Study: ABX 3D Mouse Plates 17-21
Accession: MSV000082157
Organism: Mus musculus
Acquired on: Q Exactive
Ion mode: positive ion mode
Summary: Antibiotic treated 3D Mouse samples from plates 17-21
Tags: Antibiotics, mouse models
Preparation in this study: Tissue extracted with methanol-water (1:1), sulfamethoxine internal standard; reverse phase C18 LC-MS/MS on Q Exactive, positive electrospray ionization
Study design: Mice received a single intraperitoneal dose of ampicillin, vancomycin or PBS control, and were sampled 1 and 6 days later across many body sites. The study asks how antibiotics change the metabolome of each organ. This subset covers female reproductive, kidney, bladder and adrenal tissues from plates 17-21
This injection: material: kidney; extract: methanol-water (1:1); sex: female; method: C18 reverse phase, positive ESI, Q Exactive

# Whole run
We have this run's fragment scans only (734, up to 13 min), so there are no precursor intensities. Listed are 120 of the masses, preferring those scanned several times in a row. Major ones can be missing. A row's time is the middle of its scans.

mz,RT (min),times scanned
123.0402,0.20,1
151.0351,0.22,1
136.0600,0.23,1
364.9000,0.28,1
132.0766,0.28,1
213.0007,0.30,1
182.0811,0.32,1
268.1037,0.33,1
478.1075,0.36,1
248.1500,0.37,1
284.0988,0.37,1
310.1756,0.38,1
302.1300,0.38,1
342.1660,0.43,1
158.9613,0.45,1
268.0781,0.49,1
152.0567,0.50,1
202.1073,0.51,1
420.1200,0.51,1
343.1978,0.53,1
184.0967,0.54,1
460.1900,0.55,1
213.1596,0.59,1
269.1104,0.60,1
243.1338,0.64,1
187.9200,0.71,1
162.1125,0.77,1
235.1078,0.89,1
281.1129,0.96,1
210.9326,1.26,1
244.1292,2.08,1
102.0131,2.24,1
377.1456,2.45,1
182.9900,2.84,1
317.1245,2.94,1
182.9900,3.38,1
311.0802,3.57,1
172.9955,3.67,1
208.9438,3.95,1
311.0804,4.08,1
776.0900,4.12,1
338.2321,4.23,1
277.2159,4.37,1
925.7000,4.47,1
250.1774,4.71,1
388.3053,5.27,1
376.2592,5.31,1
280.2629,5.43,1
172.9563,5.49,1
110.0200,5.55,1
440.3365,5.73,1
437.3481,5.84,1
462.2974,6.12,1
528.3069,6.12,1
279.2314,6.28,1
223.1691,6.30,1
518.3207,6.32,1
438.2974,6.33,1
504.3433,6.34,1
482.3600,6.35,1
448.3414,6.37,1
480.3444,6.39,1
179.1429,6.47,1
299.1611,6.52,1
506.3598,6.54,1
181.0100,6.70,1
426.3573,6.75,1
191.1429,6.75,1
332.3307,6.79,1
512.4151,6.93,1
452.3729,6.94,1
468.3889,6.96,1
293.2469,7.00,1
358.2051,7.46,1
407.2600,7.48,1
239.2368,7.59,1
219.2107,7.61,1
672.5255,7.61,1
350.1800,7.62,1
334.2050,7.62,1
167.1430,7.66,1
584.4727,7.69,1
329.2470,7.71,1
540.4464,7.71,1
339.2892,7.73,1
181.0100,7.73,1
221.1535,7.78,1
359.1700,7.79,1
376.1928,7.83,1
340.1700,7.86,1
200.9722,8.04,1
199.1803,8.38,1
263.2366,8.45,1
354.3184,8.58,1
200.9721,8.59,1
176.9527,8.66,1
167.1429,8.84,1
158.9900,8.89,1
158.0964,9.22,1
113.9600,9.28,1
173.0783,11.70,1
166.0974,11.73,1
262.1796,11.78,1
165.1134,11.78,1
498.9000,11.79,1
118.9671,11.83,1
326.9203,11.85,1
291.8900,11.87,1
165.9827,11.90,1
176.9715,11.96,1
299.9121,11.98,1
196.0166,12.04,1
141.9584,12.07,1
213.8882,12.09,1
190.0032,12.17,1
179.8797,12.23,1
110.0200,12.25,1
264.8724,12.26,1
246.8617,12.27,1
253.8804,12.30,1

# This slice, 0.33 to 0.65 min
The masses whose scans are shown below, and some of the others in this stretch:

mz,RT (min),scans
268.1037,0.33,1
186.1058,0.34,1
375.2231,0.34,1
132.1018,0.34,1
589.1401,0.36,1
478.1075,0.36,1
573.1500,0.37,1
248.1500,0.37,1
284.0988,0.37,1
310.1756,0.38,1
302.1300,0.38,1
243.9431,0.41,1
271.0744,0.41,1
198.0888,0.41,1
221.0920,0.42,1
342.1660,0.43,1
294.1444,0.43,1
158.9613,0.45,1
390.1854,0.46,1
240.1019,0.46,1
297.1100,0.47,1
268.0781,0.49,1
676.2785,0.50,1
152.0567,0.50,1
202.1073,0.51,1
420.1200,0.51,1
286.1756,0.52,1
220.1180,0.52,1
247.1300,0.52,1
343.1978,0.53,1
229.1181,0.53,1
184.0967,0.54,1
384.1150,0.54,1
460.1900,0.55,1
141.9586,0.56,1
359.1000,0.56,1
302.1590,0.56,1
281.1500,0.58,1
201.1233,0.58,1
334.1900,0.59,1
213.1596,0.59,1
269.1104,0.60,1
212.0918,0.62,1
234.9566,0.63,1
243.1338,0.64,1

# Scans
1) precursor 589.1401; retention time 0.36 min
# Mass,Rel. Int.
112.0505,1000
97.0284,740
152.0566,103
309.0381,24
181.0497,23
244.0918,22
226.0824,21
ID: [M+H]+ of C19H25N8O12P; a weak lead is Nc1ccn(C2OC(COP(=O)(O)OC3C(CO)OC(n4cnc5c(=O)[nH]c(N)nc54)C3O)C(O)C2O)c(=O)n1 or something close to it. Likely class: Pyrimidine nucleotides.
Structure candidates for C19H25N8O12P [M+H]+, most likely first:
- Nc1ccn(C2OC(COP(=O)(O)OC3C(CO)OC(n4cnc5c(=O)[nH]c(N)nc54)C3O)C(O)C2O)c(=O)n1 (0.16)
- Nc1ccn(C2OC(CO)C(OP(=O)(O)OCC3OC(n4cnc5c(=O)[nH]c(N)nc54)C(O)C3O)C2O)c(=O)n1 (0.06)
- N=c1ccn(C2OC(CO)C(O)C2OP(=O)(O)OCC2OC(n3cnc4c(O)nc(=N)[nH]c43)C(O)C2O)c(O)n1 (0.03)
- something else (0.75)
Peaks:
- m/z 97.0284 C5H5O2+
- m/z 112.0505 C4H6N3O+
- m/z 152.0566 C5H6N5O+

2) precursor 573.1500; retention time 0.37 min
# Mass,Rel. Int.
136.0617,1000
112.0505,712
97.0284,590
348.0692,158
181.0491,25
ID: Low-mass fragments fit 136.0617 C5H6N5+, 112.0505 C4H6N3O+, 97.0284 C5H5O2+. Formula: undetermined. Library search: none.

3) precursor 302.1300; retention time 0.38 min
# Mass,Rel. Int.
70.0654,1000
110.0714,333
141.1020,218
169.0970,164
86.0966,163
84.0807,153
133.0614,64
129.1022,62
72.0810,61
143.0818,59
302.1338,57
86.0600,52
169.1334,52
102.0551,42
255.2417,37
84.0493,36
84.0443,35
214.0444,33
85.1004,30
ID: Low-mass fragments fit 169.1334 C9H17N2O+, 169.0970 C8H13N2O2+, 143.0818 C6H11N2O2+, 129.1022 C6H13N2O+, 110.0714 C5H8N3+, 86.0966 C5H12N+, 86.0600 C4H8NO+, 84.0807 C5H10N+, 72.0810 C4H10N+, 70.0654 C4H8N+. Formula: undetermined. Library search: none.

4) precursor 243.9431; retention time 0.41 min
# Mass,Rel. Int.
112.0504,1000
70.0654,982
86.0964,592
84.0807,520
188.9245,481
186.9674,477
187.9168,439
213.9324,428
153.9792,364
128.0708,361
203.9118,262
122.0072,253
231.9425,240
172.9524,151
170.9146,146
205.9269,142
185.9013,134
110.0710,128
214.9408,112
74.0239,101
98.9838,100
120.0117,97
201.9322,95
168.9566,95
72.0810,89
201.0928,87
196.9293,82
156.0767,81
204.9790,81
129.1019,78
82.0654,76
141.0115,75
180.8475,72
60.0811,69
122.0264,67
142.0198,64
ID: Losses from the precursor: CH2O to 213.9324. Formula: undetermined. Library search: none.

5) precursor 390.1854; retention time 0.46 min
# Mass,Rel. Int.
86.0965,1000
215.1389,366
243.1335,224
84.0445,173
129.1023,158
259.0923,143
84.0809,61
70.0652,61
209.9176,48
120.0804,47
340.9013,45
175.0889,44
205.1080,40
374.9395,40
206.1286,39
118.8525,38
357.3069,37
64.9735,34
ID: [M+H]+ of C16H27N3O8; a weak lead is Leu-Glu-Glu, CC(C)CC(N)C(=O)NC(CCC(=O)O)C(=O)NC(CCC(=O)O)C(=O)O or something close to it. Likely class: Polypeptides.
Structure candidates for C16H27N3O8 [M+H]+, most likely first:
- Leu-Glu-Glu, CC(C)CC(N)C(=O)NC(CCC(=O)O)C(=O)NC(CCC(=O)O)C(=O)O (0.40)
- Ile-Glu-Glu, CCC(C)C(N)C(=O)NC(CCC(=O)O)C(=O)NC(CCC(=O)O)C(=O)O (0.06)
- something else (0.54)
Peaks:
- m/z 70.0652 C4H8N+
- m/z 84.0445 C4H6NO+
- m/z 84.0809 C5H10N+
- m/z 86.0965 C5H12N+
- m/z 120.0804 C8H10N+
- m/z 129.1023 C6H13N2O+
- m/z 215.1389 C10H19N2O3+
- m/z 243.1335 C11H19N2O4+
- m/z 259.0923 C10H15N2O6+

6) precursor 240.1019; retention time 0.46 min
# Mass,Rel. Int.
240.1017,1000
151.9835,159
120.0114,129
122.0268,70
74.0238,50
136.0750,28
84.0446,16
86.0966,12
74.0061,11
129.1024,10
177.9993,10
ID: Low-mass fragments fit 129.1024 C6H13N2O+, 86.0966 C5H12N+, 74.0238 C2H4NO2+. Formula: undetermined. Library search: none.

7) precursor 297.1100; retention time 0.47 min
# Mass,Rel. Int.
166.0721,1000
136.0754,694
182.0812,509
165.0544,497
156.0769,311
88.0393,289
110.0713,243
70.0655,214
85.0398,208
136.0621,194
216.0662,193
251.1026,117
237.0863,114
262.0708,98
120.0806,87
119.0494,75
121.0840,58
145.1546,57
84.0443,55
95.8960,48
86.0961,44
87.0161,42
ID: Low-mass fragments fit 156.0769 C6H10N3O2+, 136.0754 C8H10NO+, 136.0621 C5H6N5+, 120.0806 C8H10N+, 110.0713 C5H8N3+, 88.0393 C3H6NO2+, 85.0398 C3H5N2O+, 84.0443 C4H6NO+, 70.0655 C4H8N+. Formula: undetermined. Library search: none.

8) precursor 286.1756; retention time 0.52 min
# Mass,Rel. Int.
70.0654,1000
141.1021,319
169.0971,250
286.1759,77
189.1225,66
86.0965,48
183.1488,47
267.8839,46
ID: [M+H]+ of C13H23N3O4; a weak lead is Ala-Pro-Val, CC(N)C(=O)N1CCCC1C(=O)NC(C(=O)O)C(C)C or something close to it.
Peaks:
- m/z 70.0654 C4H8N+
- m/z 86.0965 C5H12N+
- m/z 141.1021 C7H13N2O+
- m/z 169.0971 C8H13N2O2+
- m/z 183.1488 C10H19N2O+
- m/z 189.1225 C8H17N2O3+ (C5H7NO lost)
- m/z 286.1759 precursor

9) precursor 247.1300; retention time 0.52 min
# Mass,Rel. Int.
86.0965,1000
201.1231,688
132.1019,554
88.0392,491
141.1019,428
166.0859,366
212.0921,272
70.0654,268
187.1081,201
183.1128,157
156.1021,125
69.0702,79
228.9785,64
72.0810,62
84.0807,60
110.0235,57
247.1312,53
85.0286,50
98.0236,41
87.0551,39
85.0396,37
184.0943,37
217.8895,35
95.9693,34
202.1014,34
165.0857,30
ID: Losses from the precursor: H2O + NH3 to 212.0921, C2H4O2 to 187.1081. Low-mass fragments fit 156.1021 C8H14NO2+, 141.1019 C7H13N2O+, 132.1019 C6H14NO2+, 88.0392 C3H6NO2+, 86.0965 C5H12N+, 85.0286 C4H5O2+, 84.0807 C5H10N+, 72.0810 C4H10N+, 70.0654 C4H8N+, 69.0702 C5H9+. Formula: undetermined. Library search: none.

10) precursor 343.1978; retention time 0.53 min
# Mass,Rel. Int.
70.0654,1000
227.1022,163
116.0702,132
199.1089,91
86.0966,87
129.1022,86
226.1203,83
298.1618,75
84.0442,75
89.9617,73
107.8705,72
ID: Low-mass fragments fit 129.1022 C6H13N2O+, 116.0702 C5H10NO2+, 86.0966 C5H12N+, 84.0442 C4H6NO+, 70.0654 C4H8N+. Formula: undetermined. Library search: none.

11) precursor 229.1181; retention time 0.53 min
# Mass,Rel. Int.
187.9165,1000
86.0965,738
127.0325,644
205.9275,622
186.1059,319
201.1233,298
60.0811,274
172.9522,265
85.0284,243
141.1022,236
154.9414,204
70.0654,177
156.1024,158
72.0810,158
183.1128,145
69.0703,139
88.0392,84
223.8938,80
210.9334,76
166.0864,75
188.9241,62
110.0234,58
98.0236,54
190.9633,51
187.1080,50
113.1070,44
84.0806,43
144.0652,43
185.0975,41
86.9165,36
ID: Best ion formula, uncertain: C10H17N2O4+. Much of the strong signal is not assigned to this ion.

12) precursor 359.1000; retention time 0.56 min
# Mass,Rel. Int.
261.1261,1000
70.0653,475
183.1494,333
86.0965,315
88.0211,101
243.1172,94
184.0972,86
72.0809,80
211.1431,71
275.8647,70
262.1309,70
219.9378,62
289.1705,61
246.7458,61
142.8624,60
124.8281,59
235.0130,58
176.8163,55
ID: Low-mass fragments fit 86.0965 C5H12N+, 72.0809 C4H10N+, 70.0653 C4H8N+. Formula: undetermined. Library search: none.

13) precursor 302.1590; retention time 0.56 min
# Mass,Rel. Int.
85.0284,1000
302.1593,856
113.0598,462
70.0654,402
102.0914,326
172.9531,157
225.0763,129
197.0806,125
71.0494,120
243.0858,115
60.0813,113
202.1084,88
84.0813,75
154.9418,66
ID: acylcarnitine; CAR 7:2;O2; C14H23NO6; [M+H]+.
Peaks:
- m/z 60.0813 C3H10N+
- m/z 70.0654 C4H8N+
- m/z 71.0494 C4H7O+
- m/z 84.0813 C5H10N+
- m/z 85.0284 C4H5O2+
- m/z 102.0914 C5H12NO+
- m/z 113.0598 C6H9O2+
- m/z 197.0806 C10H13O4+
- m/z 225.0763 C11H13O5+
- m/z 243.0858 C11H15O6+ (C3H9N lost)
- m/z 302.1593 precursor

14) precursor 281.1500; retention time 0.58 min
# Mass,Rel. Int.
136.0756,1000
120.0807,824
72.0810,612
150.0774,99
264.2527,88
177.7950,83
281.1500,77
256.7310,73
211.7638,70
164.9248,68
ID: Ion C14H21N2O4+, likely [M+H]+ of C14H20N2O4; structure open. Likely class: Carboxylic acids and derivatives.
Structure candidates for C14H20N2O4 [M+H]+, most likely first:
- Val-Tyr, CC(C)C(N)C(=O)NC(Cc1ccc(O)cc1)C(=O)O (0.11)
- something else (0.89)
Peaks:
- m/z 72.0810 C4H10N+
- m/z 120.0807 C8H10N+
- m/z 136.0756 C8H10NO+
- m/z 281.1500 precursor

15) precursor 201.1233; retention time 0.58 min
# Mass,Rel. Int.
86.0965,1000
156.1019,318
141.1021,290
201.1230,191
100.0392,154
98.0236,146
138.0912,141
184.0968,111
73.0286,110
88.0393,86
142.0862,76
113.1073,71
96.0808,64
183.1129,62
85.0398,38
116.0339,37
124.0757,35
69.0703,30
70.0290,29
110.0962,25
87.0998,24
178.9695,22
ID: Ion formula C9H17N2O3+; adduct and structure open.
Peaks:
- m/z 73.0286 C3H5O2+
- m/z 86.0965 C5H12N+
- m/z 88.0393 C3H6NO2+
- m/z 96.0808 C6H10N+
- m/z 98.0236 C4H4NO2+
- m/z 100.0392 C4H6NO2+
- m/z 113.1073 C6H13N2+ (C3H4O3 lost)
- m/z 138.0912 C8H12NO+ (CH5NO2 lost)
- m/z 141.1021 C7H13N2O+ (C2H4O2 lost)
- m/z 142.0862 C7H12NO2+ (C2H5NO lost)
- m/z 156.1019 C8H14NO2+ (CH3NO lost)
- m/z 183.1129 C9H15N2O2+ (H2O lost)
- m/z 184.0968 C9H14NO3+ (NH3 lost)
- m/z 201.1230 precursor

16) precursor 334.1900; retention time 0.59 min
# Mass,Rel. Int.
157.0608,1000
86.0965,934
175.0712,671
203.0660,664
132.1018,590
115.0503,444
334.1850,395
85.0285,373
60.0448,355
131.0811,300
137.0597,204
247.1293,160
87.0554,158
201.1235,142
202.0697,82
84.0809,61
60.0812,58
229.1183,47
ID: Low-mass fragments fit 157.0608 C6H9N2O3+, 132.1018 C6H14NO2+, 131.0811 C5H11N2O2+, 115.0503 C4H7N2O2+, 87.0554 C3H7N2O+, 86.0965 C5H12N+, 85.0285 C4H5O2+, 84.0809 C5H10N+, 60.0812 C3H10N+, 60.0448 C2H6NO+. Formula: undetermined. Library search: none.

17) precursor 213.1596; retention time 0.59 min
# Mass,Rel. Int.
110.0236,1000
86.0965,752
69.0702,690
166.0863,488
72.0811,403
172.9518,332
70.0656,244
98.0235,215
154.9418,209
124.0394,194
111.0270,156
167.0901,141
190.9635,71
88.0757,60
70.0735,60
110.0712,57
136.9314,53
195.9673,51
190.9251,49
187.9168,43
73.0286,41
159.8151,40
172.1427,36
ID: Ion formula C11H21N2O2+; adduct and structure open.
Peaks:
- m/z 69.0702 C5H9+
- m/z 70.0656 C4H8N+
- m/z 72.0811 C4H10N+
- m/z 73.0286 C3H5O2+
- m/z 86.0965 C5H12N+
- m/z 88.0757 C4H10NO+
- m/z 98.0235 C4H4NO2+
- m/z 110.0236 C5H4NO2+

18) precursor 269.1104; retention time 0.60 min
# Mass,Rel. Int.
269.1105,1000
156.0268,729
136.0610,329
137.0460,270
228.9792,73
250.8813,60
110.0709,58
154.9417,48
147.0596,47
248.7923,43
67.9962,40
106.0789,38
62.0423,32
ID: Ion formula C10H18N2NaO5+; adduct and structure open. This ion alone may not settle the call.
Peaks:
- m/z 136.0610 C4H10NO4+
- m/z 156.0268 C4H7NNaO4+
- m/z 269.1105 precursor

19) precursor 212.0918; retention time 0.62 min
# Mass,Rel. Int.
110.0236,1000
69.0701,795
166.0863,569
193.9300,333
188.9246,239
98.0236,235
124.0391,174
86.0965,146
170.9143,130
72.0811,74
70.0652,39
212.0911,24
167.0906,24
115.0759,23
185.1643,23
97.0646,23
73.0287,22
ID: Ion C10H14NO4+, likely [M+H]+ of C10H13NO4; structure open. Likely class: Carboxylic acids and derivatives.
Structure candidates for C10H13NO4 [M+H]+, most likely first:
- 2-(2,5-dioxopyrrol-1-yl)-4-methylpentanoic acid, CC(C)CC(C(=O)O)N1C(=O)C=CC1=O (0.17)
- 2-(2,5-dioxopyrrol-1-yl)-3-methylpentanoic acid, CCC(C)C(C(=O)O)N1C(=O)C=CC1=O (0.08)
- something else (0.75)
Peaks:
- m/z 69.0701 C5H9+
- m/z 72.0811 C4H10N+
- m/z 98.0236 C4H4NO2+
- m/z 110.0236 C5H4NO2+
- m/z 124.0391 C6H6NO2+ (C4H8O2 lost)
- m/z 166.0863 C9H12NO2+ (CH2O2 lost)
- m/z 212.0911 precursor

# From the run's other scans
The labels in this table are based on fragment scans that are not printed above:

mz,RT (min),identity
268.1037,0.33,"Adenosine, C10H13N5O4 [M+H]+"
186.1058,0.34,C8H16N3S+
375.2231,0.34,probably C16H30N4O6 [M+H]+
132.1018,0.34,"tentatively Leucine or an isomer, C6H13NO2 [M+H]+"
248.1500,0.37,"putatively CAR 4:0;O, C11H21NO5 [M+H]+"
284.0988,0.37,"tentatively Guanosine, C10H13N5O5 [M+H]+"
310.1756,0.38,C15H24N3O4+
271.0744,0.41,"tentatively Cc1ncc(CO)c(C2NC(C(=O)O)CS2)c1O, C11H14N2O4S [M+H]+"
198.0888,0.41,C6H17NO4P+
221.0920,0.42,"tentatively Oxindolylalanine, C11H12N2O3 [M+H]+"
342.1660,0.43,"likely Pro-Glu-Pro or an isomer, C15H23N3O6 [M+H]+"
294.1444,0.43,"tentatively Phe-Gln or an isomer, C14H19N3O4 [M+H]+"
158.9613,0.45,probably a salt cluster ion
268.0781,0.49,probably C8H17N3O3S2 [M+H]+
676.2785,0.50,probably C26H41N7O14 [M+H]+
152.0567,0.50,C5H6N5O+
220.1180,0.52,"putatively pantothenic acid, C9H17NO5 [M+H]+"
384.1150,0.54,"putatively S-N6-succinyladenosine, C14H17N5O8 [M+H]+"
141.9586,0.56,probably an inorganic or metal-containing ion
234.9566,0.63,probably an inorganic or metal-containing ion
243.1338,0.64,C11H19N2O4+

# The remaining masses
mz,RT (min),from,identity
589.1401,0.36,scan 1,"tentatively Nc1ccn(C2OC(COP(=O)(O)OC3C(CO)OC(n4cnc5c(=O)[nH]c(N)nc54)C3O)C(O)C2O)c(=O)n1 or an isomer, C19H25N8O12P [M+H]+"
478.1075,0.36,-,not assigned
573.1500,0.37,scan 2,not assigned
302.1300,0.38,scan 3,not assigned
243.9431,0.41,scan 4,not assigned
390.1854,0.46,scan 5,"tentatively Leu-Glu-Glu or an isomer, C16H27N3O8 [M+H]+"
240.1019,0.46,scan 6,not assigned
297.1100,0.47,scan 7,not assigned
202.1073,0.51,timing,probably [M+H-H2O]+ of the molecule that gives 220.1180 (putatively pantothenic acid)
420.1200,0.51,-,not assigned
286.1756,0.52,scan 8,"tentatively Ala-Pro-Val or an isomer, C13H23N3O4 [M+H]+"
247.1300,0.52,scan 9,not assigned
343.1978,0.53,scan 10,not assigned
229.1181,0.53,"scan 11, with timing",probably [M+NH4]+ of the molecule that gives 212.0918 (C10H13NO4)
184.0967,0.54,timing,probably [M+H-2H2O]+ of the molecule that gives 220.1180 (putatively pantothenic acid)
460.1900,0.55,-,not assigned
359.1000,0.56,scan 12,not assigned
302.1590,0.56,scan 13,"CAR 7:2;O2, C14H23NO6 [M+H]+"
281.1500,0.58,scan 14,probably C14H20N2O4 [M+H]+
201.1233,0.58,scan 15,C9H17N2O3+
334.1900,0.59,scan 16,not assigned
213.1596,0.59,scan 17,C11H21N2O2+
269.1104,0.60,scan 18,probably C10H18N2NaO5+
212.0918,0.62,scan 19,probably C10H13NO4 [M+H]+

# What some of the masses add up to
- At 0.52 min, 3 masses probably come from one molecule, putatively pantothenic acid (C9H17NO5): 220.1180 [M+H]+, 202.1073 [M+H-H2O]+ and 184.0967 [M+H-2H2O]+.
- At 0.62 min, 2 masses probably come from one molecule, C10H13NO4: 212.0918 [M+H]+ and 229.1181 [M+NH4]+.